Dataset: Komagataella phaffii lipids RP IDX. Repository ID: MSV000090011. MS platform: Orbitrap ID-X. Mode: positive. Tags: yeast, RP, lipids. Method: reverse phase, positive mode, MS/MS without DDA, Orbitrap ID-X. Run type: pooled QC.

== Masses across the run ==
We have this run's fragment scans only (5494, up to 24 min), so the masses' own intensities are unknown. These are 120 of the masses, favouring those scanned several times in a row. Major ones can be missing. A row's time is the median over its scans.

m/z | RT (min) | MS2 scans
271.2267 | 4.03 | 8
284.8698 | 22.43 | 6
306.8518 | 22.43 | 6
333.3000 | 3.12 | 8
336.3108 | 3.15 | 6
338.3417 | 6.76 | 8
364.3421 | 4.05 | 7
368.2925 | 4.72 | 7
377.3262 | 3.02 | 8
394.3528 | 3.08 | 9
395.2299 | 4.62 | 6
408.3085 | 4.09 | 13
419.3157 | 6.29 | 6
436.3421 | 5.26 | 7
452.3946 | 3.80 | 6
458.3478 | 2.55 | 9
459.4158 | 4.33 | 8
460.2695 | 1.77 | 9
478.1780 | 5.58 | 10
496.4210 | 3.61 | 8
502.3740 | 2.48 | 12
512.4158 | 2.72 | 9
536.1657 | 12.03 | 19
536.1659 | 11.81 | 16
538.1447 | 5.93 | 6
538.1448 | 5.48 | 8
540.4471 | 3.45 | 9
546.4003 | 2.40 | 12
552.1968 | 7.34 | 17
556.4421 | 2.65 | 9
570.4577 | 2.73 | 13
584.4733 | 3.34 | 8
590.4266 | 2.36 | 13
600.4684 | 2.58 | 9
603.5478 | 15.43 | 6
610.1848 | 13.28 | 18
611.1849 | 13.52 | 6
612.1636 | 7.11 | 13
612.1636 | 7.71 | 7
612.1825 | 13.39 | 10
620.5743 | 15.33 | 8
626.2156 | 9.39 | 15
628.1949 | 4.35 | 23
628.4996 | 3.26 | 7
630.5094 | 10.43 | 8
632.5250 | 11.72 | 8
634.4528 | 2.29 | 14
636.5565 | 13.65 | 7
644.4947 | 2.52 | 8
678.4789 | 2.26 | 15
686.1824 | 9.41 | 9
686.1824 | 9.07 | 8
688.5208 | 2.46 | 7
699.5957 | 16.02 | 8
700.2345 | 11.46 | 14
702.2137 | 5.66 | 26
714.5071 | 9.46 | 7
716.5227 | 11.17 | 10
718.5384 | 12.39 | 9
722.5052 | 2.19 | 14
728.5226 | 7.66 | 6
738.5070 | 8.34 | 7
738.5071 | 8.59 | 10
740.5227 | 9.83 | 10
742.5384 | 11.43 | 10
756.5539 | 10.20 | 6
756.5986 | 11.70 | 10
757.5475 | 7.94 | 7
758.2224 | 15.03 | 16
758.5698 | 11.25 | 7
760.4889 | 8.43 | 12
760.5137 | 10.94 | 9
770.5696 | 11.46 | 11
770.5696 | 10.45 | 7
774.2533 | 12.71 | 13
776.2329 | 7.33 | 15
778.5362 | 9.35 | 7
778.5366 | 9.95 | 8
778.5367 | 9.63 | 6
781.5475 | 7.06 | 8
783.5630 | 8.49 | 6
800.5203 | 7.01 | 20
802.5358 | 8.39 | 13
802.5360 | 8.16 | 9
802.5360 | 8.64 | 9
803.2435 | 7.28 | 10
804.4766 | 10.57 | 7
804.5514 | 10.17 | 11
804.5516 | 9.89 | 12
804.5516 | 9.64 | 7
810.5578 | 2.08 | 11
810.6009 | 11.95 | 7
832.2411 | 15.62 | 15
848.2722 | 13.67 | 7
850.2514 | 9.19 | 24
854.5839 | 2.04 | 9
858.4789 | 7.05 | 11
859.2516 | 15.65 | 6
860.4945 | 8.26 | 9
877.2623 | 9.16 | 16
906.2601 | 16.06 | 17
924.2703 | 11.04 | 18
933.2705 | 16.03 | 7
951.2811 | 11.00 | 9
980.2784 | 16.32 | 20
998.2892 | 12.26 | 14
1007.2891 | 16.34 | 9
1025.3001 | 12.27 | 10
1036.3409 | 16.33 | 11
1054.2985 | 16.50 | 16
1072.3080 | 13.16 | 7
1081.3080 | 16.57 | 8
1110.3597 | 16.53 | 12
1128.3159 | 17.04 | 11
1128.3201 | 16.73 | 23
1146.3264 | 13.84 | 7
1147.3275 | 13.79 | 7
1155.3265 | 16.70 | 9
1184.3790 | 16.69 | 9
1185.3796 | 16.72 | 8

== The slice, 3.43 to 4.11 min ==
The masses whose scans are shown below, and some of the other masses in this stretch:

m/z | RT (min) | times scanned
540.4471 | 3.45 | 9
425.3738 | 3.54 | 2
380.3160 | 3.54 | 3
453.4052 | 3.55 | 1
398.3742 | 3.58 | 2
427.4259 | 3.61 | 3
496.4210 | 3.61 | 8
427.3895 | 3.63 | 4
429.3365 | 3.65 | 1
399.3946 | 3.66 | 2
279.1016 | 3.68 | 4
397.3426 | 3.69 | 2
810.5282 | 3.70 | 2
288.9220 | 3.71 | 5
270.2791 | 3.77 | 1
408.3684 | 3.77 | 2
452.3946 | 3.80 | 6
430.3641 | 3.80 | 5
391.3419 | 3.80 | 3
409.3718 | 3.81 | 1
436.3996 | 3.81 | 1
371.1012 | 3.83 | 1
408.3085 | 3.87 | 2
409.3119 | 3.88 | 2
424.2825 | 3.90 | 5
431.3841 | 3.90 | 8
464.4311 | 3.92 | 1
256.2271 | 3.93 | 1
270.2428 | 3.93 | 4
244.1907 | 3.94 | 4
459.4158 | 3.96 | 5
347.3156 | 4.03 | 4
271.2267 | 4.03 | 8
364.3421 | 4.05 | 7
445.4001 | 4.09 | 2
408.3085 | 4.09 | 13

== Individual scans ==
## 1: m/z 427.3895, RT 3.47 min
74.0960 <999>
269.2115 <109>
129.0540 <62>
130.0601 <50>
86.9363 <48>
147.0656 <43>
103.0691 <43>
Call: Best ion formula, uncertain: C25H51N2O3+. (p = 0.77).
Peak formulas, by exact mass: 269.2115 C16H29O3+ (loss of C9H22N2); 129.0540 C6H9O3+; 74.0960 C4H12N+

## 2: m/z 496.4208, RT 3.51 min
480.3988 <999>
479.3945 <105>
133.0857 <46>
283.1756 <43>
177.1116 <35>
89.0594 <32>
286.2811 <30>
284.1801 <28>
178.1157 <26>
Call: Best ion formula, uncertain: C26H58NO7+.

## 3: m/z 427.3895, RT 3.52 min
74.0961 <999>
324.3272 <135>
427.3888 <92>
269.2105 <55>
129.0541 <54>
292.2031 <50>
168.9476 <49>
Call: Best ion formula, uncertain: C25H51N2O3+. (p = 0.77).
Peak formulas, by exact mass: 427.3888 C25H51N2O3+ (precursor); 269.2105 C16H29O3+ (loss of C9H22N2); 129.0541 C6H9O3+; 74.0961 C4H12N+

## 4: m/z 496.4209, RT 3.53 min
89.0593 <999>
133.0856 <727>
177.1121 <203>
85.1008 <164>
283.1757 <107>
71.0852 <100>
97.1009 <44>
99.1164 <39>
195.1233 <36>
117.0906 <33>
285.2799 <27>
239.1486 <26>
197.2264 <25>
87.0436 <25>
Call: Tentatively 3,6,9,12,15,18-Hexaoxadotriacontan-1-ol, CCCCCCCCCCCCCCOCCOCCOCCOCCOCCOCCO or a related isomer (C26H54O7, [M+NH4]+). (p = 0.57). Class: Organooxygen compounds.
Peak formulas, by exact mass: 97.1009 C7H13+; 85.1008 C6H13+; 71.0852 C5H11+

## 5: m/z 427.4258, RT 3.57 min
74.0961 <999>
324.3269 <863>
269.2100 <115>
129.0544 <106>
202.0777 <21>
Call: Small ions: 129.0544 C6H9O3+, 74.0961 C4H12N+.

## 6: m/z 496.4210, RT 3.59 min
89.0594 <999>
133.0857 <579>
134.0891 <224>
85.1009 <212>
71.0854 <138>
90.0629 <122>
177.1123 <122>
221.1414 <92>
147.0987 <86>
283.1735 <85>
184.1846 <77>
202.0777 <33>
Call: Tentatively 3,6,9,12,15,18-Hexaoxadotriacontan-1-ol, CCCCCCCCCCCCCCOCCOCCOCCOCCOCCOCCO or a related isomer (C26H54O7, [M+NH4]+). (p = 0.56).
Peak formulas, by exact mass: 85.1009 C6H13+; 71.0854 C5H11+

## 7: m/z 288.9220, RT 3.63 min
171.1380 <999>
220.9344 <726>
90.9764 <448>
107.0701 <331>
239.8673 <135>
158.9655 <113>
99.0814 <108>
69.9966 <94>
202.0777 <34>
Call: Unknown.

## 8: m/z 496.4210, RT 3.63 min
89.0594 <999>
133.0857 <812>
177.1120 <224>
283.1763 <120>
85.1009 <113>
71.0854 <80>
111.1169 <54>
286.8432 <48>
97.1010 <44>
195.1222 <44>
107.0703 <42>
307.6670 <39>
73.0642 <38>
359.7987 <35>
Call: Tentatively 3,6,9,12,15,18-Hexaoxadotriacontan-1-ol, CCCCCCCCCCCCCCOCCOCCOCCOCCOCCOCCO or a related isomer (C26H54O7, [M+NH4]+). (p = 0.57). Class: Organooxygen compounds.
Peak formulas, by exact mass: 195.1222 C8H19O5+; 111.1169 C8H15+; 107.0703 C4H11O3+; 97.1010 C7H13+; 85.1009 C6H13+; 71.0854 C5H11+

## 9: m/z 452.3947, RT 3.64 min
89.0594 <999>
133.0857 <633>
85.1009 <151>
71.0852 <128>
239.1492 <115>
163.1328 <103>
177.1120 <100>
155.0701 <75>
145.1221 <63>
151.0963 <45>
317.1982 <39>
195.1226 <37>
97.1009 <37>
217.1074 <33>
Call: Tentatively CCCCCCCCCCCCCCOCCOCCOCCOCCOCCO or a related isomer (C24H50O6, [M+NH4]+). (p = 0.64). Class: Organooxygen compounds.
Peak formulas, by exact mass: 239.1492 C10H23O6+; 163.1328 C8H19O3+; 155.0701 C8H11O3+; 151.0963 C6H15O4+; 145.1221 C8H17O2+; 85.1009 C6H13+; 71.0852 C5H11+

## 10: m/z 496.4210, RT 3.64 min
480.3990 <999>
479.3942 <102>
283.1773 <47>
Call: Composition C26H58NO7+; not identified further. This scan alone may not settle the call.

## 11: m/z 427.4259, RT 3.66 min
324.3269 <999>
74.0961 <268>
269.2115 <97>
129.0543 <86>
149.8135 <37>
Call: Small ions: 129.0543 C6H9O3+, 74.0961 C4H12N+.

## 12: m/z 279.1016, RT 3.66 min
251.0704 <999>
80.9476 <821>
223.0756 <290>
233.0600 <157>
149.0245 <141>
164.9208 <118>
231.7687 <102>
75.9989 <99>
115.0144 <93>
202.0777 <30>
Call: Best ion formula, uncertain: C18H15O3+. (p = 0.67).
Peak formulas, by exact mass: 251.0704 C16H11O3+ (loss of C2H4); 233.0600 C16H9O2+ (loss of C2H6O); 223.0756 C15H11O2+ (loss of C3H4O)

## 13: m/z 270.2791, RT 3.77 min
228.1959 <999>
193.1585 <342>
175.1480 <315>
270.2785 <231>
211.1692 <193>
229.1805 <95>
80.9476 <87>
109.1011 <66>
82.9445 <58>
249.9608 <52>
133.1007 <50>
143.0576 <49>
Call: Unassigned.

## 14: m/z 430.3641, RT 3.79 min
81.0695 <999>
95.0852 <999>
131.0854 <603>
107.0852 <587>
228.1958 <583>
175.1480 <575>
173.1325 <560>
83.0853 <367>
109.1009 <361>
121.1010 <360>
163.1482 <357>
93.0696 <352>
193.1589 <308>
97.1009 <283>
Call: Formula candidates: C23H48N3O4+ 0.53. If C23H48N3O4+: assigned product ions: 228.1958 C13H26NO2+, 193.1589 C13H21O+, 175.1480 C13H19+, 173.1325 C13H17+, 163.1482 C12H19+, 131.0854 C10H11+, 121.1010 C9H13+, 109.1009 C8H13+, 107.0852 C8H11+, 97.1009 C7H13+, 95.0852 C7H11+, 93.0696 C7H9+, 83.0853 C6H11+, 81.0695 C6H9+.

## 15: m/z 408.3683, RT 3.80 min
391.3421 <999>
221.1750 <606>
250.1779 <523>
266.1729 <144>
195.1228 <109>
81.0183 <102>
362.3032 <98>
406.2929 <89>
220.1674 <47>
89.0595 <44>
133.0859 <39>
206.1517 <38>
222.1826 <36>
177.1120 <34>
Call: Best ion formula, uncertain: C22H50NO5+. (p = 0.66).
Peak formulas, by exact mass: 391.3421 C22H47O5+ (loss of NH3); 221.1750 C11H25O4+ (loss of C11H25NO); 195.1228 C8H19O5+
Chance of each structure for C22H46O5 [M+NH4]+: 2-[2-[2-(2-tetradecoxyethoxy)ethoxy]ethoxy]ethanol, CCCCCCCCCCCCCCOCCOCCOCCOCCO 21%; CC(C)CCCC(C)CCCC(C)CCCOCC(O)COCC(O)CO 14%; 3-(3-hexadecoxy-2-hydroxypropoxy)propane-1,2-diol, CCCCCCCCCCCCCCCCOCC(O)COCC(O)CO 3%; other 62%

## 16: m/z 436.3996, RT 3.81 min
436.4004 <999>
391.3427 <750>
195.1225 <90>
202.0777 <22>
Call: Best ion formula, uncertain: C24H54NO5+.

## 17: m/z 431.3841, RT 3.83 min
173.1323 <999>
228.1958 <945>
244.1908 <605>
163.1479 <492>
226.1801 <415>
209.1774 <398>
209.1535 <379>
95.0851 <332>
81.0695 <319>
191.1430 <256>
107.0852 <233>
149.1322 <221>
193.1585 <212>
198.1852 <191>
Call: Formula candidates: C24H51N2O4+ 0.72. If C24H51N2O4+: peaks explained: 244.1908 C13H26NO3+, 228.1958 C13H26NO2+, 226.1801 C13H24NO2+, 209.1535 C13H21O2+, 198.1852 C12H24NO+, 193.1585 C13H21O+, 191.1430 C13H19O+, 173.1323 C13H17+, 163.1479 C12H19+, 149.1322 C11H17+, 107.0852 C8H11+, 95.0851 C7H11+, 81.0695 C6H9+.

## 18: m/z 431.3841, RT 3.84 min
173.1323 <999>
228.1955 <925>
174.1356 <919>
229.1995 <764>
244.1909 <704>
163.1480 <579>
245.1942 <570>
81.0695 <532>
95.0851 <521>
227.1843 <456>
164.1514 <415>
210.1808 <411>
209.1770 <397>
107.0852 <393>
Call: Formula candidates: C24H51N2O4+ 0.42. Small ions: 173.1323 C13H17+, 163.1480 C12H19+, 107.0852 C8H11+, 95.0851 C7H11+, 81.0695 C6H9+.

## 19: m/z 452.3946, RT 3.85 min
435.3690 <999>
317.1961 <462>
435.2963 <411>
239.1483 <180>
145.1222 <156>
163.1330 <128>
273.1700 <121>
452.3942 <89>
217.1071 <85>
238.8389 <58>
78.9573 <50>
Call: Composition C24H54NO6+; not identified further. This scan alone may not settle the call.

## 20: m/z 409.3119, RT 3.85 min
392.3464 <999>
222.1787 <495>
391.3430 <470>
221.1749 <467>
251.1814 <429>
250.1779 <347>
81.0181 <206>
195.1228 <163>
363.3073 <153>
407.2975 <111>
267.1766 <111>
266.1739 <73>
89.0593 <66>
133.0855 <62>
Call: Small ions: 133.0855 C6H13O3+, 89.0593 C4H9O2+.

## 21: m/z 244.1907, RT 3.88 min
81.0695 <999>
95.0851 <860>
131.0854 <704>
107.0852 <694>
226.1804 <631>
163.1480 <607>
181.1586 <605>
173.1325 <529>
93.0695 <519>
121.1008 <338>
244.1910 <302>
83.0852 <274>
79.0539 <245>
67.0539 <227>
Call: Composition C13H26NO3+; not identified further. (p = 1.00).
Peak formulas, by exact mass: 244.1910 C13H26NO3+ (precursor); 226.1804 C13H24NO2+ (loss of H2O); 181.1586 C12H21O+ (loss of CH5NO2); 173.1325 C13H17+; 163.1480 C12H19+; 131.0854 C10H11+; 121.1008 C9H13+; 107.0852 C8H11+; 95.0851 C7H11+ (loss of C6H15NO3); 93.0695 C7H9+; 83.0852 C6H11+ (loss of C7H15NO3); 81.0695 C6H9+ (loss of C7H17NO3); 79.0539 C6H7+; 67.0539 C5H7+ (loss of C8H19NO3)

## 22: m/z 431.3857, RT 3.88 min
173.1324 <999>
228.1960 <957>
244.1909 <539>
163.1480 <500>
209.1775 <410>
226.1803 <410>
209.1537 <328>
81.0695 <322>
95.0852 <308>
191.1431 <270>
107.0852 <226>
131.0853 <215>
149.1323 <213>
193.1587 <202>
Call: Small ions: 173.1324 C13H17+, 163.1480 C12H19+, 149.1323 C11H17+, 131.0853 C10H11+, 107.0852 C8H11+, 95.0852 C7H11+, 81.0695 C6H9+.

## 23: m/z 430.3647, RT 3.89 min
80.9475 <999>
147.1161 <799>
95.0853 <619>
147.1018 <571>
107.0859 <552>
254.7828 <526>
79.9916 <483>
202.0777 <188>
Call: Small ions: 147.1161 C11H15+, 95.0853 C7H11+.

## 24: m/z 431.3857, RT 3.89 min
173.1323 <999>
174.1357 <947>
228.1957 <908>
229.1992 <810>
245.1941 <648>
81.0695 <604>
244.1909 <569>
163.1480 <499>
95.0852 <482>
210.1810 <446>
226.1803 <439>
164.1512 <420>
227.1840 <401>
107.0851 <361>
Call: Small ions: 173.1323 C13H17+, 163.1480 C12H19+, 107.0851 C8H11+, 95.0852 C7H11+, 81.0695 C6H9+.

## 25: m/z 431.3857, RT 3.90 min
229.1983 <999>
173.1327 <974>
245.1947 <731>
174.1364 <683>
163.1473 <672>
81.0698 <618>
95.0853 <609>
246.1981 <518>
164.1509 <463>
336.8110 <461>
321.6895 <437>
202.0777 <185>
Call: Small ions: 163.1473 C12H19+, 95.0853 C7H11+, 81.0698 C6H9+.

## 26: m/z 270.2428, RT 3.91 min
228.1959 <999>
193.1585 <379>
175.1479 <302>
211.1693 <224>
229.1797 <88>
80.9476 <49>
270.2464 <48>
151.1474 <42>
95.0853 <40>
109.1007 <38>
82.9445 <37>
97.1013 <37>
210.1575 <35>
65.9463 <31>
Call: Composition C16H32NO2+; not identified further. (p = 0.99).
Peak formulas, by exact mass: 228.1959 C13H26NO2+ (loss of C3H6); 211.1693 C13H23O2+ (loss of C3H9N); 193.1585 C13H21O+; 175.1479 C13H19+; 151.1474 C11H19+ (loss of C5H13NO2)

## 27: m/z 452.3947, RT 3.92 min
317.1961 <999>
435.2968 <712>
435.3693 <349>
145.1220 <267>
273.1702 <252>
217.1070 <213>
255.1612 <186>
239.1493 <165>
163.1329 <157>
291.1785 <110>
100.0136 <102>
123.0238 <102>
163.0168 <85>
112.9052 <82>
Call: Composition C24H54NO6+; not identified further. This scan alone may not settle the call. Some main peaks are unassigned, so the spectrum may be mixed.

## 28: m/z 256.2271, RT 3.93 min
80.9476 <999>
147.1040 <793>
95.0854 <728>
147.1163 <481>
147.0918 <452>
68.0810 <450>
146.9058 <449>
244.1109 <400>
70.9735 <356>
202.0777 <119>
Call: Small ions: 95.0854 C7H11+.

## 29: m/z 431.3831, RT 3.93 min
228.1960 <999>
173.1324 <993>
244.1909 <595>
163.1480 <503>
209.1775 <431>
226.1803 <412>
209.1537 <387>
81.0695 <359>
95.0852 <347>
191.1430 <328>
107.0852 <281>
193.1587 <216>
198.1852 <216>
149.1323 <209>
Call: Formula candidates: C24H51N2O4+ 0.22. Small ions: 173.1324 C13H17+, 163.1480 C12H19+, 149.1323 C11H17+, 107.0852 C8H11+, 95.0852 C7H11+, 81.0695 C6H9+.

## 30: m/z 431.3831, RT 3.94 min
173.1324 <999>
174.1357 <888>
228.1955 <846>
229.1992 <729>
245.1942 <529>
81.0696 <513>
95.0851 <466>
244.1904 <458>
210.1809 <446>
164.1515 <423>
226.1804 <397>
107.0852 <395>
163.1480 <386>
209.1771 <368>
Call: Formula candidates: C24H51N2O4+ 0.08. Small ions: 173.1324 C13H17+, 163.1480 C12H19+, 107.0852 C8H11+, 95.0851 C7H11+, 81.0696 C6H9+.

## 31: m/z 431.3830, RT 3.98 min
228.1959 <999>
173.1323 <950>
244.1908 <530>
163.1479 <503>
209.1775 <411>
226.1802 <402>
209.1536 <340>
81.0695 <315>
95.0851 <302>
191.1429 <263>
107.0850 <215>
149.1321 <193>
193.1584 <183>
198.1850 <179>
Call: Formula candidates: C24H51N2O4+ 0.24. Small ions: 173.1323 C13H17+, 163.1479 C12H19+, 149.1321 C11H17+, 107.0850 C8H11+, 95.0851 C7H11+, 81.0695 C6H9+.

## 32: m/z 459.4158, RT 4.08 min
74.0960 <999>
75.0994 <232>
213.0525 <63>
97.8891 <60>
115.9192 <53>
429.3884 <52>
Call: Formula candidates: C26H55N2O4+ 0.11. Small ions: 74.0960 C4H12N+.

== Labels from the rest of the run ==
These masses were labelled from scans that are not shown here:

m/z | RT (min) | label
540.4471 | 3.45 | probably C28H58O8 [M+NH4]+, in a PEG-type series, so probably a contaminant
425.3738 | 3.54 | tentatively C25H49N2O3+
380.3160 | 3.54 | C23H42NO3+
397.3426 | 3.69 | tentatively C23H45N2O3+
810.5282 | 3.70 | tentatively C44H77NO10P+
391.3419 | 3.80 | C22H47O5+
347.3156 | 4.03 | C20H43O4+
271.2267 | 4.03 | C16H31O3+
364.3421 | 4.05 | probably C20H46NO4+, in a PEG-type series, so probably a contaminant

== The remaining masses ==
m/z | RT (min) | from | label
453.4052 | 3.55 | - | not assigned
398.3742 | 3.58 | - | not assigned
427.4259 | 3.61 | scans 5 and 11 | not assigned
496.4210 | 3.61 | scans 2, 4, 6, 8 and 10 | tentatively 3,6,9,12,15,18-Hexaoxadotriacontan-1-ol or an isomer, C26H54O7 [M+NH4]+, usually a lab contaminant
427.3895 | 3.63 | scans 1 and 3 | tentatively C25H51N2O3+
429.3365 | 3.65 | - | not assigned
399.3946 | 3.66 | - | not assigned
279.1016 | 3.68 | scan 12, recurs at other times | tentatively C18H15O3+ (perhaps background, or a peak's tail)
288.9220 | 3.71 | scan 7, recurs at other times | not assigned (perhaps background, or a peak's tail)
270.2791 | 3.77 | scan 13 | not assigned
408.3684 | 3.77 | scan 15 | tentatively C22H50NO5+, in a PEG-type series, so probably a contaminant
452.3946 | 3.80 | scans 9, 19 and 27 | tentatively CCCCCCCCCCCCCCOCCOCCOCCOCCOCCO or an isomer, C24H50O6 [M+NH4]+, usually a lab contaminant
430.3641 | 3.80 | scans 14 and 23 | not assigned
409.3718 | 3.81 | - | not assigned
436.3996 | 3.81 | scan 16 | tentatively C24H54NO5+
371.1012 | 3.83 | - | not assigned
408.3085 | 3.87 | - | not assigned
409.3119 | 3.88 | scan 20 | not assigned
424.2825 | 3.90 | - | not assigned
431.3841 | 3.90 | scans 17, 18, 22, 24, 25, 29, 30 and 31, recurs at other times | not assigned (perhaps background, or a peak's tail)
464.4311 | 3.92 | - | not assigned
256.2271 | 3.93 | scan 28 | not assigned
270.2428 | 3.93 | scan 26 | C16H32NO2+
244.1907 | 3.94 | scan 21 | C13H26NO3+
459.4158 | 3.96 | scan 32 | not assigned
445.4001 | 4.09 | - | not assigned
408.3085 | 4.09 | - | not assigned